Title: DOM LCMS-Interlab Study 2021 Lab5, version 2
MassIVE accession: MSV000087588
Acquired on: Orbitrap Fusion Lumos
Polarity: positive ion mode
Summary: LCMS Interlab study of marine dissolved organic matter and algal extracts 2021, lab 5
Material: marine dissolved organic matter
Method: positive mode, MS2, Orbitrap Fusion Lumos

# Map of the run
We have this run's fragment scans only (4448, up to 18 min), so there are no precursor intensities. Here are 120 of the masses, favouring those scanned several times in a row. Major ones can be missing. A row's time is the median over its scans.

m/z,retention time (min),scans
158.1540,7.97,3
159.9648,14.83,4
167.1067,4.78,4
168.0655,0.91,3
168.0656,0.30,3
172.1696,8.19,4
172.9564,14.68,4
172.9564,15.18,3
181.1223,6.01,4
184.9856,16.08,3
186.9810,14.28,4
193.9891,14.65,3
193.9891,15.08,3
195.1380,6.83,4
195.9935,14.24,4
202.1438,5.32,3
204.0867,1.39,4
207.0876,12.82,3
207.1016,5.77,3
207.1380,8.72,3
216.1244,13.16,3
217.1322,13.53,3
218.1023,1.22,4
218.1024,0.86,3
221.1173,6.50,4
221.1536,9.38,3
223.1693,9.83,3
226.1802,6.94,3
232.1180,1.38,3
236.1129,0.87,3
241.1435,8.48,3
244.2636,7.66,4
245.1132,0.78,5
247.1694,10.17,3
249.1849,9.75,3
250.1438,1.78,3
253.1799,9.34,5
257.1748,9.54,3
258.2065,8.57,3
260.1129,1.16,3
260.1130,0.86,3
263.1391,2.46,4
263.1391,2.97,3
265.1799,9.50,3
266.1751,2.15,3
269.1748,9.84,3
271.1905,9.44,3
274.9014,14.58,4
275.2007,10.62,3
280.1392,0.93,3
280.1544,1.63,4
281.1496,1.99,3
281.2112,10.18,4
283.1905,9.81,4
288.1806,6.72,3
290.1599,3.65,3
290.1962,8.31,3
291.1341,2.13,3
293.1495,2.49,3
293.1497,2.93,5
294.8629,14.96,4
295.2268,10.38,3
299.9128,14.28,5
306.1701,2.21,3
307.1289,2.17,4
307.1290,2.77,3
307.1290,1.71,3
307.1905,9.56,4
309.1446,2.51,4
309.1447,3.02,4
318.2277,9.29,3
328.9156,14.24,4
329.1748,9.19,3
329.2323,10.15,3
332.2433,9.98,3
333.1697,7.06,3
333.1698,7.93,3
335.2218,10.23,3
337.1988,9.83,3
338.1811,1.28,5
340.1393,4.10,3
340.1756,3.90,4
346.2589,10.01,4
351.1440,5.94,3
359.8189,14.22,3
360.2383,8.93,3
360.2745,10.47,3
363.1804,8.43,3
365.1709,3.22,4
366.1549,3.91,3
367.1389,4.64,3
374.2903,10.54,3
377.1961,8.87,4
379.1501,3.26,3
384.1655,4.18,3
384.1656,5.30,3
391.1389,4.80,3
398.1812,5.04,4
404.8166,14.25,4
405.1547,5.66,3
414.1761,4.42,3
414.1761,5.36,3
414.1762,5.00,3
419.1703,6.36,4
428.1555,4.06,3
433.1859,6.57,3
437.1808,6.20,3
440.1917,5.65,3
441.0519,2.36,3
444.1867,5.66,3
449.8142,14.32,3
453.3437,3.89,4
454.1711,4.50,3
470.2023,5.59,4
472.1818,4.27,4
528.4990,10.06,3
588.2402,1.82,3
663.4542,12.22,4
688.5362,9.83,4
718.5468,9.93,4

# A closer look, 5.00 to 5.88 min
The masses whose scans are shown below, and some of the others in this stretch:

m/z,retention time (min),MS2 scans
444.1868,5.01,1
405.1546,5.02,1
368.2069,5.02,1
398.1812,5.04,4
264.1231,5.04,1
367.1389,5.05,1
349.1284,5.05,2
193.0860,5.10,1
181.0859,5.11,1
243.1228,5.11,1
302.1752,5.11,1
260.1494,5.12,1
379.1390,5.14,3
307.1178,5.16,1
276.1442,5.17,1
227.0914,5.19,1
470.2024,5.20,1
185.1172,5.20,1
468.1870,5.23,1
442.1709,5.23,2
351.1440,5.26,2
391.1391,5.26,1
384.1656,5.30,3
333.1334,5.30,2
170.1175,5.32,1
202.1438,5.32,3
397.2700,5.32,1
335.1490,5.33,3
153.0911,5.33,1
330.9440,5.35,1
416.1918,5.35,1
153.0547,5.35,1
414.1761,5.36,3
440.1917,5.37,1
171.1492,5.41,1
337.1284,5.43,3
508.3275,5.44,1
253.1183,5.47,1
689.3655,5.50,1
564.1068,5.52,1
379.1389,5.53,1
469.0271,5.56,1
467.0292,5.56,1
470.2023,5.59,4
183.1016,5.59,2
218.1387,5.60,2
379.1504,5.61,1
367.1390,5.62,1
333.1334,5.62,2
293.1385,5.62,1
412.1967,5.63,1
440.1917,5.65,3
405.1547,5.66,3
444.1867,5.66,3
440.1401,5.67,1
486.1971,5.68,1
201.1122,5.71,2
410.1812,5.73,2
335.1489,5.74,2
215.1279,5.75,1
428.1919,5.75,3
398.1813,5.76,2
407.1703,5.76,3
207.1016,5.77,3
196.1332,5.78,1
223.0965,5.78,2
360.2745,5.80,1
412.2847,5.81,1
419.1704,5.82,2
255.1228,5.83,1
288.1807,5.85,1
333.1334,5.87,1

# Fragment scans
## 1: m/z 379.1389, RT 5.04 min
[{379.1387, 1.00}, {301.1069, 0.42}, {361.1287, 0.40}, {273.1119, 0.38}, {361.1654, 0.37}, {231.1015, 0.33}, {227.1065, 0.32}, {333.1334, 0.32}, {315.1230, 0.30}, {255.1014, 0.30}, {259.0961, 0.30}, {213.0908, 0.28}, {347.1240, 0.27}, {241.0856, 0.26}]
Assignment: Likely formula C19H22O8 ([M+H]+, ion C19H23O8+). Estimated probability 0.82.
Assigned peaks: m/z 379.1387 precursor | m/z 361.1287 C19H21O7+ (H2O lost) | m/z 333.1334 C18H21O6+ (CH2O2 lost) | m/z 315.1230 C18H19O5+ (CH2O2 + H2O lost) | m/z 301.1069 C17H17O5+ (C2H6O3 lost) | m/z 273.1119 C16H17O4+ (C3H6O4 lost) | m/z 259.0961 C15H15O4+ (C4H8O4 lost) | m/z 255.1014 C16H15O3+ (C3H8O5 lost) | m/z 241.0856 C15H13O3+ (C4H10O5 lost) | m/z 231.1015 C14H15O3+ (C5H8O5 lost) | m/z 227.1065 C15H15O2+ (C4H8O6 lost) | m/z 213.0908 C14H13O2+ (C5H10O6 lost)

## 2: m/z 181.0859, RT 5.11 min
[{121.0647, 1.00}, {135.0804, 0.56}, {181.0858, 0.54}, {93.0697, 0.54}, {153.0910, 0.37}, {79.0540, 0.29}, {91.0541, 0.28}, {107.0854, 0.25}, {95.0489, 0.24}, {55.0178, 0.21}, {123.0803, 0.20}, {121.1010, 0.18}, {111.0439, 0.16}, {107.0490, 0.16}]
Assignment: Composition C10H13O3+; not identified further. Estimated probability 1.00.
Assigned peaks: m/z 181.0858 precursor | m/z 153.0910 C9H13O2+ (CO lost) | m/z 135.0804 C9H11O+ (CH2O2 lost) | m/z 123.0803 C8H11O+ (C2H2O2 lost) | m/z 121.0647 C8H9O+ (C2H4O2 lost) | m/z 111.0439 C6H7O2+ (C4H6O lost) | m/z 107.0854 C8H11+ (C2H2O3 lost) | m/z 107.0490 C7H7O+ (C3H6O2 lost) | m/z 95.0489 C6H7O+ (C4H6O2 lost) | m/z 93.0697 C7H9+ (C3H4O3 lost) | m/z 91.0541 C7H7+ (C3H6O3 lost) | m/z 79.0540 C6H7+ (C4H6O3 lost) | m/z 55.0178 C3H3O+ (C7H10O2 lost)

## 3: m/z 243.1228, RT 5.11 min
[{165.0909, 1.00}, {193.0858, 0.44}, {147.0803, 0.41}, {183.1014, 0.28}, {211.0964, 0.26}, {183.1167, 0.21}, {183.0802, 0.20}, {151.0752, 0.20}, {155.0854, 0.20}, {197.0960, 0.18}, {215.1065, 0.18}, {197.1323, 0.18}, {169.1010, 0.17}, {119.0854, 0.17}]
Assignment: Likely formula C12H18O5 ([M+H]+, ion C12H19O5+). Estimated probability 0.89.
Assigned peaks: m/z 211.0964 C11H15O4+ (CH4O lost) | m/z 193.0858 C11H13O3+ | m/z 183.1014 C10H15O3+ (C2H4O2 lost) | m/z 165.0909 C10H13O2+ (C2H6O3 lost) | m/z 151.0752 C9H11O2+ (C3H8O3 lost) | m/z 147.0803 C10H11O+ | m/z 119.0854 C9H11+ (C3H8O5 lost)

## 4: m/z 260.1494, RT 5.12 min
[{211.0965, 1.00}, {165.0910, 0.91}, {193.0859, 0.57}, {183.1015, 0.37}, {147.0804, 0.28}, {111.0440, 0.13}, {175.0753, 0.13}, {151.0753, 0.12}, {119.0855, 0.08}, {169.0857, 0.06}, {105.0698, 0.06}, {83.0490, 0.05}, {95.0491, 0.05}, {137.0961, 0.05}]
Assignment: Appears at about the same time as scan 3, and together they fit one molecule, C12H18O5, as [M+H]+ there and [M+NH4]+ here. So this ion is probably C12H22NO5+.
Assigned peaks: m/z 211.0965 C11H15O4+ | m/z 193.0859 C11H13O3+ | m/z 183.1015 C10H15O3+ (C2H7NO2 lost) | m/z 175.0753 C11H11O2+ | m/z 169.0857 C9H13O3+ (C3H9NO2 lost) | m/z 165.0910 C10H13O2+ | m/z 151.0753 C9H11O2+ | m/z 147.0804 C10H11O+ | m/z 137.0961 C9H13O+ (C3H9NO4 lost) | m/z 119.0855 C9H11+ | m/z 111.0440 C6H7O2+ (C6H15NO3 lost) | m/z 105.0698 C8H9+ | m/z 95.0491 C6H7O+ (C6H15NO4 lost) | m/z 83.0490 C5H7O+ (C7H15NO4 lost)

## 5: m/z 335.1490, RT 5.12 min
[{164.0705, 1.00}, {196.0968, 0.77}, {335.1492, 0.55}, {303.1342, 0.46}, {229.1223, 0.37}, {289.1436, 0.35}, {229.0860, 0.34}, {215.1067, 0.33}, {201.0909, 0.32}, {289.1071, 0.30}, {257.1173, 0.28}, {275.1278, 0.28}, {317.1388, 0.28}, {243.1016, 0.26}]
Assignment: Likely formula C18H22O6 ([M+H]+, ion C18H23O6+). Estimated probability 0.82.
Assigned peaks: m/z 335.1492 precursor | m/z 317.1388 C18H21O5+ (H2O lost) | m/z 289.1436 C17H21O4+ (CH2O2 lost) | m/z 289.1071 C16H17O5+ (C2H6O lost) | m/z 275.1278 C16H19O4+ (C2H4O2 lost) | m/z 257.1173 C16H17O3+ (C2H6O3 lost) | m/z 243.1016 C15H15O3+ (C3H8O3 lost) | m/z 229.1223 C15H17O2+ (C3H6O4 lost) | m/z 229.0860 C14H13O3+ (C4H10O3 lost) | m/z 215.1067 C14H15O2+ (C4H8O4 lost) | m/z 201.0909 C13H13O2+ (C5H10O4 lost)

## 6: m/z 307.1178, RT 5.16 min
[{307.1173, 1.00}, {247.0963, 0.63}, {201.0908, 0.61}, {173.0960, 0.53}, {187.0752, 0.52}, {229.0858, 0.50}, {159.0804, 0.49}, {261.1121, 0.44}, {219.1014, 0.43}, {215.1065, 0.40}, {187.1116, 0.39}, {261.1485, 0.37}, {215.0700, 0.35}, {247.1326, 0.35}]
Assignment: Composition C16H19O6+; not identified further. Estimated probability 0.99.
Assigned peaks: m/z 307.1173 precursor | m/z 261.1121 C15H17O4+ (CH2O2 lost) | m/z 247.0963 C14H15O4+ (C2H4O2 lost) | m/z 229.0858 C14H13O3+ (C2H6O3 lost) | m/z 219.1014 C13H15O3+ (C3H4O3 lost) | m/z 215.1065 C14H15O2+ (C2H4O4 lost) | m/z 215.0700 C13H11O3+ (C3H8O3 lost) | m/z 201.0908 C13H13O2+ (C3H6O4 lost) | m/z 187.1116 C13H15O+ (C3H4O5 lost) | m/z 187.0752 C12H11O2+ (C4H8O4 lost) | m/z 173.0960 C12H13O+ (C4H6O5 lost) | m/z 159.0804 C11H11O+ (C5H8O5 lost)

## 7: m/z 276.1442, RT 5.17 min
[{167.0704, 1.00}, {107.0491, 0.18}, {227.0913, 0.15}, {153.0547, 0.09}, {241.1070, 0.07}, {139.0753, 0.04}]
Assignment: Likely formula C12H18O6 ([M+NH4]+, ion C12H22NO6+). Estimated probability 0.99.
Assigned peaks: m/z 241.1070 C12H17O5+ (H2O + NH3 lost) | m/z 227.0913 C11H15O5+ | m/z 167.0704 C9H11O3+ | m/z 139.0753 C8H11O2+ (C4H11NO4 lost) | m/z 107.0491 C7H7O+

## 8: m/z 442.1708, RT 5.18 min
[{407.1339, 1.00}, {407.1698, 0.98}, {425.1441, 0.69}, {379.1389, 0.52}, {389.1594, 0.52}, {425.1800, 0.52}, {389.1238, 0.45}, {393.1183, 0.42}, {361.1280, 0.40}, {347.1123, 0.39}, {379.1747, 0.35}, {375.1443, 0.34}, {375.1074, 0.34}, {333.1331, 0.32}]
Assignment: Neutral losses: NH3 to 425.1441, H2O + NH3 to 407.1339. Formula: undetermined. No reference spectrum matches.

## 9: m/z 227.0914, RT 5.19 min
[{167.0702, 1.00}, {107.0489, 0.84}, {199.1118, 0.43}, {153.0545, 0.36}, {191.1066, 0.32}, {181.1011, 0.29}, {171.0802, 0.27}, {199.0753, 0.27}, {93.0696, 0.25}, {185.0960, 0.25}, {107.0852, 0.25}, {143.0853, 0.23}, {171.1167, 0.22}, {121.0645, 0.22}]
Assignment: Composition C11H15O5+; not identified further. Estimated probability 0.98.
Assigned peaks: m/z 167.0702 C9H11O3+ (C2H4O2 lost) | m/z 153.0545 C8H9O3+ (C3H6O2 lost) | m/z 121.0645 C8H9O+ (C3H6O4 lost) | m/z 107.0852 C8H11+ (C3H4O5 lost) | m/z 107.0489 C7H7O+ (C4H8O4 lost) | m/z 93.0696 C7H9+ (C4H6O5 lost)
Candidates for C11H14O5 [M+H]+, with the chance of each: 0.09 Chlamydosporol, COc1cc(=O)oc2c1COC(C)(O)C2C | 0.08 COC(=O)C1(C)C2CCC3(COC(=O)C31)O2 | 0.04 Papyracillic acid A, C=C1C(C)C(C)(O)OC12OC(=O)C=C2OC | 0.79 other

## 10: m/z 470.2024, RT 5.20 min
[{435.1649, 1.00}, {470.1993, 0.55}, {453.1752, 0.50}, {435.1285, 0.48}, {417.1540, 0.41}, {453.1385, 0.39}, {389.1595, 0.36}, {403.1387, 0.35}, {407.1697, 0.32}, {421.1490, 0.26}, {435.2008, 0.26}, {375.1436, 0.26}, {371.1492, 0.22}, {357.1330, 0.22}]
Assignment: Likely formula C22H28O10 ([M+NH4]+, ion C22H32NO10+). Estimated probability 0.99.
Assigned peaks: m/z 470.1993 precursor | m/z 453.1752 C22H29O10+ (NH3 lost) | m/z 435.1649 C22H27O9+ (H2O + NH3 lost) | m/z 421.1490 C21H25O9+ | m/z 417.1540 C22H25O8+ (2 H2O + NH3 lost) | m/z 407.1697 C21H27O8+ (CH5NO2 lost) | m/z 403.1387 C21H23O8+ | m/z 389.1595 C21H25O7+ | m/z 375.1436 C20H23O7+ | m/z 371.1492 C21H23O6+ | m/z 357.1330 C20H21O6+

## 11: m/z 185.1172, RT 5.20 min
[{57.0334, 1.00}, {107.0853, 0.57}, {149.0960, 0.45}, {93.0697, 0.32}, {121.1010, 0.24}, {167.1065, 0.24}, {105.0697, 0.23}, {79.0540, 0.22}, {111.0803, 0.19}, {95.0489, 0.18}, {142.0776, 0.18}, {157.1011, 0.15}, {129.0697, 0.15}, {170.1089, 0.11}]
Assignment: Composition C10H17O3+; not identified further. Estimated probability 0.99.
Assigned peaks: m/z 167.1065 C10H15O2+ (H2O lost) | m/z 149.0960 C10H13O+ (2 H2O lost) | m/z 121.1010 C9H13+ (CH2O2 + H2O lost) | m/z 111.0803 C7H11O+ (C3H6O2 lost) | m/z 107.0853 C8H11+ (C2H6O3 lost) | m/z 105.0697 C8H9+ | m/z 95.0489 C6H7O+ (C4H10O2 lost) | m/z 93.0697 C7H9+ (C3H8O3 lost) | m/z 79.0540 C6H7+ (C4H10O3 lost) | m/z 57.0334 C3H5O+ (C7H12O2 lost)

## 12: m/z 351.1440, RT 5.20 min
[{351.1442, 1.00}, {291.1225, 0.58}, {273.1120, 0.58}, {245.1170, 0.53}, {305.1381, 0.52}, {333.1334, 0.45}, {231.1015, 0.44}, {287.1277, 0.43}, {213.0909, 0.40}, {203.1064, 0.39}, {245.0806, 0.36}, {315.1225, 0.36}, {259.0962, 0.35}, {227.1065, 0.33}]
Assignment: Composition C18H23O7+; not identified further. Estimated probability 1.00.
Assigned peaks: m/z 351.1442 precursor | m/z 333.1334 C18H21O6+ (H2O lost) | m/z 315.1225 C18H19O5+ (2 H2O lost) | m/z 305.1381 C17H21O5+ (CH2O2 lost) | m/z 291.1225 C16H19O5+ (C2H4O2 lost) | m/z 287.1277 C17H19O4+ (CH2O2 + H2O lost) | m/z 273.1120 C16H17O4+ (C2H6O3 lost) | m/z 259.0962 C15H15O4+ (C3H8O3 lost) | m/z 245.1170 C15H17O3+ (C3H6O4 lost) | m/z 245.0806 C14H13O4+ (C4H10O3 lost) | m/z 231.1015 C14H15O3+ (C4H8O4 lost) | m/z 227.1065 C15H15O2+ (C3H8O5 lost) | m/z 213.0909 C14H13O2+ (C4H10O5 lost) | m/z 203.1064 C13H15O2+ (C5H8O5 lost)

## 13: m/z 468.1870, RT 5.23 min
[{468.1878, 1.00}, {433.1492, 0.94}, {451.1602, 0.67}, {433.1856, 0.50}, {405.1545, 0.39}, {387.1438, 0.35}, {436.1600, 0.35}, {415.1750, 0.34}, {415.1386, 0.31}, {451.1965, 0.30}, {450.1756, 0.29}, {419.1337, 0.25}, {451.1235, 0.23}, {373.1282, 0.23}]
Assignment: Composition C22H30NO10+; not identified further. Estimated probability 0.91.
Assigned peaks: m/z 468.1878 precursor | m/z 451.1602 C22H27O10+ (NH3 lost) | m/z 450.1756 C22H28NO9+ (H2O lost) | m/z 436.1600 C21H26NO9+ (CH4O lost) | m/z 433.1492 C22H25O9+ (H2O + NH3 lost) | m/z 419.1337 C21H23O9+ | m/z 415.1386 C22H23O8+ (2 H2O + NH3 lost) | m/z 405.1545 C21H25O8+ (CH5NO2 lost) | m/z 387.1438 C21H23O7+ | m/z 373.1282 C20H21O7+

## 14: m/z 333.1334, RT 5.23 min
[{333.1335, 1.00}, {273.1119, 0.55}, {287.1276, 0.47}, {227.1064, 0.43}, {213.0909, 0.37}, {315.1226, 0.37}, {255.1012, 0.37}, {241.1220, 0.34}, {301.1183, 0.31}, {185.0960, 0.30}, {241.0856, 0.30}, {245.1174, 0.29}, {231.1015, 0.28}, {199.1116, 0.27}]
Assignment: Composition C18H21O6+; not identified further. Estimated probability 0.99.
Assigned peaks: m/z 333.1335 precursor | m/z 315.1226 C18H19O5+ (H2O lost) | m/z 287.1276 C17H19O4+ (CH2O2 lost) | m/z 273.1119 C16H17O4+ (C2H4O2 lost) | m/z 255.1012 C16H15O3+ (C2H6O3 lost) | m/z 245.1174 C15H17O3+ (C3H4O3 lost) | m/z 241.1220 C16H17O2+ (C2H4O4 lost) | m/z 241.0856 C15H13O3+ (C3H8O3 lost) | m/z 231.1015 C14H15O3+ (C4H6O3 lost) | m/z 227.1064 C15H15O2+ (C3H6O4 lost) | m/z 213.0909 C14H13O2+ (C4H8O4 lost) | m/z 199.1116 C14H15O+ (C4H6O5 lost) | m/z 185.0960 C13H13O+ (C5H8O5 lost)

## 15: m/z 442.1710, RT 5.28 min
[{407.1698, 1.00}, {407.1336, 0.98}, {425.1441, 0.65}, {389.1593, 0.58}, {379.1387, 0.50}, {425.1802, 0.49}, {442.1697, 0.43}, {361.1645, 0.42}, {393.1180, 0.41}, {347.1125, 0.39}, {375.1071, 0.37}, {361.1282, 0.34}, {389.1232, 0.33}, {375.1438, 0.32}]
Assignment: Composition C20H28NO10+; not identified further. Estimated probability 0.99.
Assigned peaks: m/z 442.1697 precursor | m/z 425.1441 C20H25O10+ (NH3 lost) | m/z 407.1336 C20H23O9+ (H2O + NH3 lost) | m/z 393.1180 C19H21O9+ | m/z 389.1232 C20H21O8+ (2 H2O + NH3 lost) | m/z 379.1387 C19H23O8+ (CH5NO2 lost) | m/z 375.1071 C19H19O8+ | m/z 361.1282 C19H21O7+ | m/z 347.1125 C18H19O7+

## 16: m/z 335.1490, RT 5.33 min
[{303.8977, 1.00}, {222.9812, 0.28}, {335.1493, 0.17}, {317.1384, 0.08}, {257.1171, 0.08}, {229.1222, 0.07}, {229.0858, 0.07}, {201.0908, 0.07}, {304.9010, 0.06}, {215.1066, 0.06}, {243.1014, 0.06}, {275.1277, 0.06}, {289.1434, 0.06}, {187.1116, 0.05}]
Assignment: Ion formula probably C18H23O6+. Some main peaks are unassigned, so the spectrum may be mixed.

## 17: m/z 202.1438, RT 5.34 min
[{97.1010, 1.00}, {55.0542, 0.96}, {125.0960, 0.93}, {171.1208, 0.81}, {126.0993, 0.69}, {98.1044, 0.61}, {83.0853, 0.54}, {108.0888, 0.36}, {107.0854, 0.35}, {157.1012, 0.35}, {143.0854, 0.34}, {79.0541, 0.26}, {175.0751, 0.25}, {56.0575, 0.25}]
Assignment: Composition C10H20NO3+; not identified further.

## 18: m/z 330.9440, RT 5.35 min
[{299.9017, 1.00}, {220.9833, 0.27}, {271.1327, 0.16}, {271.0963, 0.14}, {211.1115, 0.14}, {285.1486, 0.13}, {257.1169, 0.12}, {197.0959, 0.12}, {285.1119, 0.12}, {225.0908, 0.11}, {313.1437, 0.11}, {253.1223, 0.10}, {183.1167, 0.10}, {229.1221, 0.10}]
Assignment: Likely formula C11H12Br2N2 ([M+H]+, ion C11H13Br2N2+).

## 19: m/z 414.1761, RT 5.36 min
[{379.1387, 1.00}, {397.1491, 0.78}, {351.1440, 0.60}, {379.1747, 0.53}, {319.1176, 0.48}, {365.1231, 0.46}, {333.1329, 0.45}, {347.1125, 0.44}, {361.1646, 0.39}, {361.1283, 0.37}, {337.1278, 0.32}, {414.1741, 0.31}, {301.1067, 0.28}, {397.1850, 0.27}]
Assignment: Composition C19H28NO9+; not identified further. Estimated probability 0.98.
Assigned peaks: m/z 414.1741 precursor | m/z 397.1491 C19H25O9+ (NH3 lost) | m/z 379.1387 C19H23O8+ (H2O + NH3 lost) | m/z 365.1231 C18H21O8+ | m/z 361.1283 C19H21O7+ (2 H2O + NH3 lost) | m/z 351.1440 C18H23O7+ (CH5NO2 lost) | m/z 347.1125 C18H19O7+ | m/z 337.1278 C17H21O7+ (C2H7NO2 lost) | m/z 333.1329 C18H21O6+ | m/z 319.1176 C17H19O6+ | m/z 301.1067 C17H17O5+

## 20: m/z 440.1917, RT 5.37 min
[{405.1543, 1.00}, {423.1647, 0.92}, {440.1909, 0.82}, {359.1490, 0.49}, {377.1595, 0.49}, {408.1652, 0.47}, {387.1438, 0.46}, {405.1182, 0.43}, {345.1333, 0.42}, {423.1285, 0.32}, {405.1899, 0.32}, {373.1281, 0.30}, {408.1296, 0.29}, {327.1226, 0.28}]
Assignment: Composition C21H30NO9+; not identified further. Estimated probability 1.00.
Assigned peaks: m/z 440.1909 precursor | m/z 423.1647 C21H27O9+ (NH3 lost) | m/z 408.1652 C20H26NO8+ (CH4O lost) | m/z 405.1543 C21H25O8+ (H2O + NH3 lost) | m/z 387.1438 C21H23O7+ (2 H2O + NH3 lost) | m/z 377.1595 C20H25O7+ (CH5NO2 lost) | m/z 373.1281 C20H21O7+ | m/z 359.1490 C20H23O6+ | m/z 345.1333 C19H21O6+ | m/z 327.1226 C19H19O5+

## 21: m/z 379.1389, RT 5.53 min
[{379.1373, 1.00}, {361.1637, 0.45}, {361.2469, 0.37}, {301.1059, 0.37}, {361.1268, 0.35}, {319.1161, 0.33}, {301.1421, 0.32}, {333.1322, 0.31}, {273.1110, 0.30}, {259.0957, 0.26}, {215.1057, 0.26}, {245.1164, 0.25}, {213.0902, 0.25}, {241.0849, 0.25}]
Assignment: Composition C19H23O8+; not identified further. Estimated probability 1.00.
Assigned peaks: m/z 379.1373 precursor | m/z 361.1268 C19H21O7+ (H2O lost) | m/z 333.1322 C18H21O6+ (CH2O2 lost) | m/z 319.1161 C17H19O6+ (C2H4O2 lost) | m/z 301.1421 C18H21O4+ (CH2O4 lost) | m/z 301.1059 C17H17O5+ (C2H6O3 lost) | m/z 273.1110 C16H17O4+ (C3H6O4 lost) | m/z 259.0957 C15H15O4+ (C4H8O4 lost) | m/z 245.1164 C15H17O3+ (C4H6O5 lost) | m/z 241.0849 C15H13O3+ (C4H10O5 lost) | m/z 215.1057 C14H15O2+ (C5H8O6 lost) | m/z 213.0902 C14H13O2+ (C5H10O6 lost)

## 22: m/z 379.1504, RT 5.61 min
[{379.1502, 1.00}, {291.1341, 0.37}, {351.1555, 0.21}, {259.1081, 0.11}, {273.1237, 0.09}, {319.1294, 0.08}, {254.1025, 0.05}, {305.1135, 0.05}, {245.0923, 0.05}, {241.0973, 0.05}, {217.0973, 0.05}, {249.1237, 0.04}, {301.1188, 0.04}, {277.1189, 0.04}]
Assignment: Ion formula probably C18H23N2O7+. Estimated probability 0.89.
Assigned peaks: m/z 379.1502 precursor | m/z 351.1555 C17H23N2O6+ (CO lost) | m/z 305.1135 C15H17N2O5+ (C3H6O2 lost) | m/z 291.1341 C15H19N2O4+ (C3H4O3 lost) | m/z 273.1237 C15H17N2O3+ (C3H6O4 lost) | m/z 259.1081 C14H15N2O3+ (C4H8O4 lost) | m/z 254.1025 C12H16NO5+ (C6H7NO2 lost) | m/z 249.1237 C13H17N2O3+ (C5H6O4 lost) | m/z 245.0923 C13H13N2O3+ (C5H10O4 lost) | m/z 241.0973 C14H13N2O2+ (C4H10O5 lost) | m/z 217.0973 C12H13N2O2+ (C6H10O5 lost)

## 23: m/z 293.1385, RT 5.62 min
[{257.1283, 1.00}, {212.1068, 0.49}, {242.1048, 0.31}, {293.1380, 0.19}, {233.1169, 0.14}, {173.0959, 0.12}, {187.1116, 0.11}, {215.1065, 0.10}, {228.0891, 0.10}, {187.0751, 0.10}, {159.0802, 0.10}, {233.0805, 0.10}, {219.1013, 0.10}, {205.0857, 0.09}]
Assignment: Composition C16H21O5+; not identified further. Some main peaks are unassigned, so the spectrum may be mixed.

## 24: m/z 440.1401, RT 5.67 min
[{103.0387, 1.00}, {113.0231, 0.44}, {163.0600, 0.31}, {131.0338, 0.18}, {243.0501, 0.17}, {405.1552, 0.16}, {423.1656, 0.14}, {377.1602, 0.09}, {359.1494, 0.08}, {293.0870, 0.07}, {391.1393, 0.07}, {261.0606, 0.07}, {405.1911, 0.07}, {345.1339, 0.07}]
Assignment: Likely formula C16H22O13 ([M+NH4]+, ion C16H26NO13+). Estimated probability 0.88.
Assigned peaks: m/z 293.0870 C11H17O9+ (C5H9NO4 lost) | m/z 261.0606 C10H13O8+ (C6H13NO5 lost) | m/z 243.0501 C10H11O7+ (C6H15NO6 lost) | m/z 163.0600 C6H11O5+ | m/z 131.0338 C5H7O4+ | m/z 113.0231 C5H5O3+ | m/z 103.0387 C4H7O3+

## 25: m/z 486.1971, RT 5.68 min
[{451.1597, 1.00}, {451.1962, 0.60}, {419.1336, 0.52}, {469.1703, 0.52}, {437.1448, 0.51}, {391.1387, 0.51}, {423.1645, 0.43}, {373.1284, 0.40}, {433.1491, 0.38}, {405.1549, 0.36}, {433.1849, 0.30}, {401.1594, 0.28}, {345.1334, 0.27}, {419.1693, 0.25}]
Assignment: Neutral losses: NH3 to 469.1703, H2O + NH3 to 451.1597. Formula: undetermined. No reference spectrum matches.

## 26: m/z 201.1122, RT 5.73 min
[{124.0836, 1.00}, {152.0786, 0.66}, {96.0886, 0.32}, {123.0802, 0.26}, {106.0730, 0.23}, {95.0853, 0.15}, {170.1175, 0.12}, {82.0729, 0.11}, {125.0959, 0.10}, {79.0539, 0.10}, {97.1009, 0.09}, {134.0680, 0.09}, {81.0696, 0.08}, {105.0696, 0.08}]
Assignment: Composition C10H17O4+; not identified further. A better scan would help confirm this. Some main peaks are unassigned, so the spectrum may be mixed.

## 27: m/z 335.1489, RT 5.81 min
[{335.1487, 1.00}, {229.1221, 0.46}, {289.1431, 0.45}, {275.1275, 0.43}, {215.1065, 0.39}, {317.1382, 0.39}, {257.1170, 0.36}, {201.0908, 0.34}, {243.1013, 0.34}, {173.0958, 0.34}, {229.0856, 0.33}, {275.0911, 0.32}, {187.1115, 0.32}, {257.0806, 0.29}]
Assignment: Composition C18H23O6+; not identified further. Estimated probability 1.00.
Assigned peaks: m/z 335.1487 precursor | m/z 317.1382 C18H21O5+ (H2O lost) | m/z 289.1431 C17H21O4+ (CH2O2 lost) | m/z 275.1275 C16H19O4+ (C2H4O2 lost) | m/z 275.0911 C15H15O5+ (C3H8O lost) | m/z 257.1170 C16H17O3+ (C2H6O3 lost) | m/z 257.0806 C15H13O4+ | m/z 243.1013 C15H15O3+ (C3H8O3 lost) | m/z 229.1221 C15H17O2+ (C3H6O4 lost) | m/z 229.0856 C14H13O3+ (C4H10O3 lost) | m/z 215.1065 C14H15O2+ (C4H8O4 lost) | m/z 201.0908 C13H13O2+ (C5H10O4 lost) | m/z 187.1115 C13H15O+ (C5H8O5 lost) | m/z 173.0958 C12H13O+ (C6H10O5 lost)

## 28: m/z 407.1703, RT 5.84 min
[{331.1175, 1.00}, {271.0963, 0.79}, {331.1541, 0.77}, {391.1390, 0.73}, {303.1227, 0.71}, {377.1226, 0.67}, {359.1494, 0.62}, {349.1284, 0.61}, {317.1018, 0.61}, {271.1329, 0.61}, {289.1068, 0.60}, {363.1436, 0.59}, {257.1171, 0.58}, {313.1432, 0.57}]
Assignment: Ion formula probably C21H27O8+. Estimated probability 0.82.
Assigned peaks: m/z 391.1390 C20H23O8+ (CH4 lost) | m/z 377.1226 C19H21O8+ (C2H6 lost) | m/z 363.1436 C19H23O7+ (C2H4O lost) | m/z 359.1494 C20H23O6+ (CH4O2 lost) | m/z 349.1284 C18H21O7+ (C3H6O lost) | m/z 331.1541 C19H23O5+ (C2H4O3 lost) | m/z 331.1175 C18H19O6+ (C3H8O2 lost) | m/z 317.1018 C17H17O6+ (C4H10O2 lost) | m/z 313.1432 C19H21O4+ (C2H6O4 lost) | m/z 303.1227 C17H19O5+ (C4H8O3 lost) | m/z 289.1068 C16H17O5+ (C5H10O3 lost) | m/z 271.1329 C17H19O3+ (C4H8O5 lost) | m/z 271.0963 C16H15O4+ (C5H12O4 lost) | m/z 257.1171 C16H17O3+ (C5H10O5 lost)

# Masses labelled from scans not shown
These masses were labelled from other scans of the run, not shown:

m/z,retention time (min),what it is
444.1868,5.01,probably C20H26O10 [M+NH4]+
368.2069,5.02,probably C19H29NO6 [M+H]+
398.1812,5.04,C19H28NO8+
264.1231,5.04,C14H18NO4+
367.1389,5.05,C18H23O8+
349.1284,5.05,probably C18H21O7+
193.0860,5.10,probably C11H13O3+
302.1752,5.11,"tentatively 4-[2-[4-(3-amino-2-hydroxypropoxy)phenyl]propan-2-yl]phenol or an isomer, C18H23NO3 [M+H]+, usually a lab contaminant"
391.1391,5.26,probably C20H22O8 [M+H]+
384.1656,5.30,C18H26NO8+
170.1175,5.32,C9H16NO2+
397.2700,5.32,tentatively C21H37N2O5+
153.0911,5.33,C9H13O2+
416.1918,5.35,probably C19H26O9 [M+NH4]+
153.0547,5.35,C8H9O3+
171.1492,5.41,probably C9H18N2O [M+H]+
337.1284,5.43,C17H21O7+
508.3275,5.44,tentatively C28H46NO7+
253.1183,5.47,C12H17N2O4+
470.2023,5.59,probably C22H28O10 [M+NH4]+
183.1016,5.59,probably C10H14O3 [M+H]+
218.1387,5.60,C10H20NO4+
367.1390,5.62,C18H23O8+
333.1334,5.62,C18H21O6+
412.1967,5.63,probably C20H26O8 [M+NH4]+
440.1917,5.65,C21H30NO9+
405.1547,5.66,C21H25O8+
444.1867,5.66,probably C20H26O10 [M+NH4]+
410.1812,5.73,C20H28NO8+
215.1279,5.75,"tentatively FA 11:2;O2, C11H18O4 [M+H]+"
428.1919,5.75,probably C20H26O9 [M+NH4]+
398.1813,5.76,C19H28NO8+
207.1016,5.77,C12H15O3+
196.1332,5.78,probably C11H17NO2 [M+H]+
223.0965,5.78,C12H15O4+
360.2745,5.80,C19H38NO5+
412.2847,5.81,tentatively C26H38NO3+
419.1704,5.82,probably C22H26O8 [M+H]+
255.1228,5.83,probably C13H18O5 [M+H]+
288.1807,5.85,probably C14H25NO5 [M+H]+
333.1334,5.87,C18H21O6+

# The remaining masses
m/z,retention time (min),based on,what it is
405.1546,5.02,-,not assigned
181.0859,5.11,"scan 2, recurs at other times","C10H13O3+ (perhaps background, or a peak's tail)"
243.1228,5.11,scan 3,probably C12H18O5 [M+H]+
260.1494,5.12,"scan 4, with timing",probably [M+NH4]+ of the molecule that gives 243.1228 (C12H18O5)
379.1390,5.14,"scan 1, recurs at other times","probably C19H22O8 [M+H]+ (perhaps background, or a peak's tail)"
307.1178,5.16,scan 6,C16H19O6+
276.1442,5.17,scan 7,probably C12H18O6 [M+NH4]+
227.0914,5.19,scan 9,C11H15O5+
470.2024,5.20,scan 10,probably C22H28O10 [M+NH4]+
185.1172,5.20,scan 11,C10H17O3+
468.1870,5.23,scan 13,C22H30NO10+
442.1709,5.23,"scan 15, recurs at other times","C20H28NO10+ (perhaps background, or a peak's tail)"
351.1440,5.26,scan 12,C18H23O7+
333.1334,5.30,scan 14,C18H21O6+
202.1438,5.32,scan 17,probably C10H20NO3+
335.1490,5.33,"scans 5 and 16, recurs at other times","probably C18H22O6 [M+H]+ (perhaps background, or a peak's tail)"
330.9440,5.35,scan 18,probably C11H12Br2N2 [M+H]+
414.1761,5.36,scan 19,C19H28NO9+
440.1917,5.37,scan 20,C21H30NO9+
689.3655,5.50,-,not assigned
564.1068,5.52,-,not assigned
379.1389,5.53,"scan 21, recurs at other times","C19H23O8+ (perhaps background, or a peak's tail)"
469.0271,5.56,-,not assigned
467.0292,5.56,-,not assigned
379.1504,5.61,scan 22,tentatively C18H23N2O7+
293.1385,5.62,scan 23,probably C16H21O5+ (the spectrum may be mixed)
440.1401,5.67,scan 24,probably C16H22O13 [M+NH4]+
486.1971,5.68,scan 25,not assigned
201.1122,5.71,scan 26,probably C10H17O4+ (the spectrum may be mixed)
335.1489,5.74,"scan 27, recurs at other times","C18H23O6+ (perhaps background, or a peak's tail)"
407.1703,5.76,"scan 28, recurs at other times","tentatively C21H27O8+ (perhaps background, or a peak's tail)"

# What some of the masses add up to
- At 5.11 min, 2 masses probably come from one molecule, C12H18O5: 243.1228 [M+H]+ and 260.1494 [M+NH4]+.